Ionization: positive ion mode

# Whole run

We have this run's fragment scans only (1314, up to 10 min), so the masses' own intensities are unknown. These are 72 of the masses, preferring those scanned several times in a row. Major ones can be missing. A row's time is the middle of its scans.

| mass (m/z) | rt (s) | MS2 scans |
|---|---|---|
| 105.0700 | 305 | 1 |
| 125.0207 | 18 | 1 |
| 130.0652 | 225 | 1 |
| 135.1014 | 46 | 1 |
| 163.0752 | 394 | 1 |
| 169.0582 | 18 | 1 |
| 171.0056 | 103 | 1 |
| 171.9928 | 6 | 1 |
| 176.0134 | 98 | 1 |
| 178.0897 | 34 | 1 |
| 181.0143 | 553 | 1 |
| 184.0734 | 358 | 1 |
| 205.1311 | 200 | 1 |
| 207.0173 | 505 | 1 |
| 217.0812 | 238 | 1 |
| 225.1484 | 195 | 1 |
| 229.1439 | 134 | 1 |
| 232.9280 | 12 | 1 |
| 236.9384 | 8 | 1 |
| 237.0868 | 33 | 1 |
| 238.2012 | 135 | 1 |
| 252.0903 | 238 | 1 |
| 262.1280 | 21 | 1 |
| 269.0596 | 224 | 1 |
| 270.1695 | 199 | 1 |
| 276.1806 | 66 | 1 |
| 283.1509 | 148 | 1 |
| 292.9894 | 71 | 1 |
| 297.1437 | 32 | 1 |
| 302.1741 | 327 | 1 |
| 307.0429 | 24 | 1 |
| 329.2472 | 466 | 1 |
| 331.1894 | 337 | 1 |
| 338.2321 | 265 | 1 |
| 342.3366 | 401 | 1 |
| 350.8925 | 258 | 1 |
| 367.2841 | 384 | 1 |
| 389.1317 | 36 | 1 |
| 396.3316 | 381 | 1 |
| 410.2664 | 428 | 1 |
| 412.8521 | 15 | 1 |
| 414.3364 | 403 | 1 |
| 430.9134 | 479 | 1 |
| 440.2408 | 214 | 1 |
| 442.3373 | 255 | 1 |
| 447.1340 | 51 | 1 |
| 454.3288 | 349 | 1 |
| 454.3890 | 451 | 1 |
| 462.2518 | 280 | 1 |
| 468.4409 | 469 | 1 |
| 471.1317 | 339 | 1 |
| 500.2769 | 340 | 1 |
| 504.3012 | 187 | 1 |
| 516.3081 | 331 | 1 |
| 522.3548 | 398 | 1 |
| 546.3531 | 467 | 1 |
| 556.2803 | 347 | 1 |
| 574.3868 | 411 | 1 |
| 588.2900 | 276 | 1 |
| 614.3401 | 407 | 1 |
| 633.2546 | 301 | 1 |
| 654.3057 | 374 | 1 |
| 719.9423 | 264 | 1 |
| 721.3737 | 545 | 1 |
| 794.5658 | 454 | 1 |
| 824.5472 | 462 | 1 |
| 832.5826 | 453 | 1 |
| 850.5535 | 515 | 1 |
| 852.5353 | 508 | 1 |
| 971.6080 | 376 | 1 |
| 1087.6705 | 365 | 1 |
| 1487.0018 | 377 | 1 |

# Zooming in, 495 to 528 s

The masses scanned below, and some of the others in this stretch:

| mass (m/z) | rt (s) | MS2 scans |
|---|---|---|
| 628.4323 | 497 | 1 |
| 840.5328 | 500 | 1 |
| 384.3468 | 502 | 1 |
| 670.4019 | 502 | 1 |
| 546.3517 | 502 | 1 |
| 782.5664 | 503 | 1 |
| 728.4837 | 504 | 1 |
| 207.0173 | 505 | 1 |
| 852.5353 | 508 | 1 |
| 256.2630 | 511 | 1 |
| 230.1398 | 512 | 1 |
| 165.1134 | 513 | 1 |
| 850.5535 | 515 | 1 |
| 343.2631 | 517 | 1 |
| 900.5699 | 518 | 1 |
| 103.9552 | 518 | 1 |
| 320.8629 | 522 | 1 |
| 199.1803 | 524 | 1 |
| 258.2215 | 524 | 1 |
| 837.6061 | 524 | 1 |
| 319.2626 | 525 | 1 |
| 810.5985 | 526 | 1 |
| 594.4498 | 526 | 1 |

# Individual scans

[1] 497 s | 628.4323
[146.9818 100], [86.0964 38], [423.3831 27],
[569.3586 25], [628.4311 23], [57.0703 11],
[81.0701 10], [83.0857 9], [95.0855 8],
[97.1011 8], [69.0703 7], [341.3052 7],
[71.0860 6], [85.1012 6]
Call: C32H64NNaO7P+; most likely C32H64NO7P as [M+Na]+. No structure assigned. Likely class: Glycerophospholipids.
Annotated peaks:
57.0703 C4H9+
69.0703 C5H9+
71.0860 C5H11+
81.0701 C6H9+
83.0857 C6H11+
85.1012 C6H13+
86.0964 C5H12N+
95.0855 C7H11+
97.1011 C7H13+
146.9818 C2H5NaO4P+
341.3052 C21H41O3+
423.3831 C27H51O3+
569.3586 C29H55NaO7P+ (C3H9N lost)
628.4311 C32H64NNaO7P+ precursor

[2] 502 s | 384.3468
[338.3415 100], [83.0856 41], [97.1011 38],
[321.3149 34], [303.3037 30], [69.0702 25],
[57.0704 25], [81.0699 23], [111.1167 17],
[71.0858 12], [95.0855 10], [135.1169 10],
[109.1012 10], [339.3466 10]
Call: C23H46NO3+; most likely C23H45NO3 as [M+H]+. No structure assigned.
Structure candidates for C23H45NO3 [M+H]+, most likely first:
0.14 23-amino-23-oxotricosanoic acid, NC(=O)CCCCCCCCCCCCCCCCCCCCCC(=O)O
0.86 something else
Annotated peaks:
57.0704 C4H9+
69.0702 C5H9+
71.0858 C5H11+
81.0699 C6H9+
83.0856 C6H11+
95.0855 C7H11+
97.1011 C7H13+
109.1012 C8H13+
111.1167 C8H15+
135.1169 C10H15+
303.3037 C22H39+
321.3149 C22H41O+ (CH5NO2 lost)
338.3415 C22H44NO+ (CH2O2 lost)

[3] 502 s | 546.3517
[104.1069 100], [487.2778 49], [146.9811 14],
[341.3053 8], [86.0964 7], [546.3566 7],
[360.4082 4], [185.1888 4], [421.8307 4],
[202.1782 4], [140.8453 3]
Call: [M+Na]+ of LPC 18:0, C26H54NO7P; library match, given at the level the spectrum supports. Branching and the place of the chain on the backbone are not determined. Belongs to lysophosphatidylcholine.
Annotated peaks:
86.0964 C5H12N+
104.1069 C5H14NO+
146.9811 C2H5NaO4P+
341.3053 C21H41O3+
487.2778 C23H45NaO7P+ (C3H9N lost)
546.3566 C26H54NNaO7P+ precursor

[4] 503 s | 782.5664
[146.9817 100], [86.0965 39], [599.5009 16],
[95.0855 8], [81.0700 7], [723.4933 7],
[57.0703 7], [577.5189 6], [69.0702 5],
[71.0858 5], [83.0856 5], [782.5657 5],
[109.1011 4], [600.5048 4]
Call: Lipid PC 34:1 (C42H82NO8P, [M+Na]+); chains and positions are not fixed.
Annotated peaks:
57.0703 C4H9+
69.0702 C5H9+
71.0858 C5H11+
81.0700 C6H9+
83.0856 C6H11+
86.0965 C5H12N+
95.0855 C7H11+
109.1011 C8H13+
146.9817 C2H5NaO4P+
599.5009 C37H68NaO4+
723.4933 C39H73NaO8P+ (C3H9N lost)
782.5657 C42H82NNaO8P+ precursor

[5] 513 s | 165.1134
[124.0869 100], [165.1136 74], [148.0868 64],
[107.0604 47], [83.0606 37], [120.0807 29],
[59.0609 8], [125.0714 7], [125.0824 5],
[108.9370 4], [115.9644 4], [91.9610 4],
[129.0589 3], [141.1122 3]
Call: Ion formula C8H13N4+; adduct and structure open.
Annotated peaks:
59.0609 C2H7N2+
83.0606 C4H7N2+ (C4H6N2 lost)
107.0604 C6H7N2+ (C2H6N2 lost)
124.0869 C6H10N3+ (C2H3N lost)
125.0824 C5H9N4+ (C3H4 lost)
148.0868 C8H10N3+ (NH3 lost)
165.1136 C8H13N4+ precursor

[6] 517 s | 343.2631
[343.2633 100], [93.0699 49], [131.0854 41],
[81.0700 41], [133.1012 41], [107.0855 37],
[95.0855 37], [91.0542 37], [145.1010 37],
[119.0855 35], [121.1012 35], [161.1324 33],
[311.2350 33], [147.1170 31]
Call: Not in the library, but it fragments like FA 22:6 offset by +14.0157 = +CH2. Formula C23H34O2, [M+H]+. Suggests one more CH2 (methylated form or homolog). Treat the relationship as a lead only.
Annotated peaks:
81.0700 C6H9+
91.0542 C7H7+
93.0699 C7H9+
95.0855 C7H11+
107.0855 C8H11+
119.0855 C9H11+
121.1012 C9H13+
131.0854 C10H11+
133.1012 C10H13+
145.1010 C11H13+
147.1170 C11H15+
161.1324 C12H17+
343.2633 C23H35O2+ precursor

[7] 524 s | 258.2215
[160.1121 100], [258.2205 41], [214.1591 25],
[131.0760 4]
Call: Ion formula C18H28N+; adduct and structure open.
Structure candidates, most likely first:
0.05 1-heptyl-2,3,3-trimethylindol-1-ium, CCCCCCC[N+]1=C(C)C(C)(C)c2ccccc21 as [M]+
0.03 6-pentyl-1,2,3,4,7,8,9,10-octahydrophenanthridine, CCCCCc1nc2c(c3c1CCCC3)CCCC2 as [M+H]+
0.03 CCC(C)C12CCCC1(C(C)C)c1ccccc1N2 as [M+H]+
0.89 something else
Annotated peaks:
160.1121 C11H14N+ (C7H14 lost)
214.1591 C15H20N+ (C3H8 lost)
258.2205 C18H28N+ precursor

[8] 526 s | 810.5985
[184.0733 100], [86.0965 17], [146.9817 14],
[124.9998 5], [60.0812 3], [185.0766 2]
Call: C46H85NO8P+; most likely C46H84NO8P as [M+H]+. No structure assigned. Likely class: Glycerophospholipids.
Annotated peaks:
86.0965 C5H12N+
124.9998 C2H6O4P+
184.0733 C5H15NO4P+

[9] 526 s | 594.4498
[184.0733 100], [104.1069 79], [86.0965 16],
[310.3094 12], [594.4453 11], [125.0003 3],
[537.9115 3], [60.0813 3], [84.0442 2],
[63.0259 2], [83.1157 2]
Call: Lipid: LPC 23:0 (C31H64NO7P, [M+H]+).
Annotated peaks:
86.0965 C5H12N+
104.1069 C5H14NO+
184.0733 C5H15NO4P+
310.3094 C20H40NO+
594.4453 C31H65NO7P+ precursor

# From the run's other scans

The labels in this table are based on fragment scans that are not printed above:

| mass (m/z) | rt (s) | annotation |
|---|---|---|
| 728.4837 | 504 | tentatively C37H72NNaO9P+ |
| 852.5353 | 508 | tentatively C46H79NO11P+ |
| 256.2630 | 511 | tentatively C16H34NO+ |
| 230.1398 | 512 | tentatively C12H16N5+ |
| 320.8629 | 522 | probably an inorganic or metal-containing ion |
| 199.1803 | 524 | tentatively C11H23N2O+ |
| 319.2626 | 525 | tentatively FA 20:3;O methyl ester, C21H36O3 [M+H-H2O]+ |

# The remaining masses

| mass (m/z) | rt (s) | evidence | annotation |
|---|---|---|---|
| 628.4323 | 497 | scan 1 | probably C32H64NO7P [M+Na]+ |
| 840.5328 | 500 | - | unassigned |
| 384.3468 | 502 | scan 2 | probably C23H45NO3 [M+H]+ |
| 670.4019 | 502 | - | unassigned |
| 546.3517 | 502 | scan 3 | putatively LPC 18:0, C26H54NO7P [M+Na]+ |
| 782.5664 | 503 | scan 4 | PC 34:1, C42H82NO8P [M+Na]+ |
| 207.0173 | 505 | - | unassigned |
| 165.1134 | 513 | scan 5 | C8H13N4+ |
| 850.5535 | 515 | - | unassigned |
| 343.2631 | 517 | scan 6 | probably C23H34O2 [M+H]+ |
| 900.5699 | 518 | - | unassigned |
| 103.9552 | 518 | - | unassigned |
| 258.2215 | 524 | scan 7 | C18H28N+ |
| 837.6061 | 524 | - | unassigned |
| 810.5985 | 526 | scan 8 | probably C46H84NO8P [M+H]+ |
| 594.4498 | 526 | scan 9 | LPC 23:0, C31H64NO7P [M+H]+ |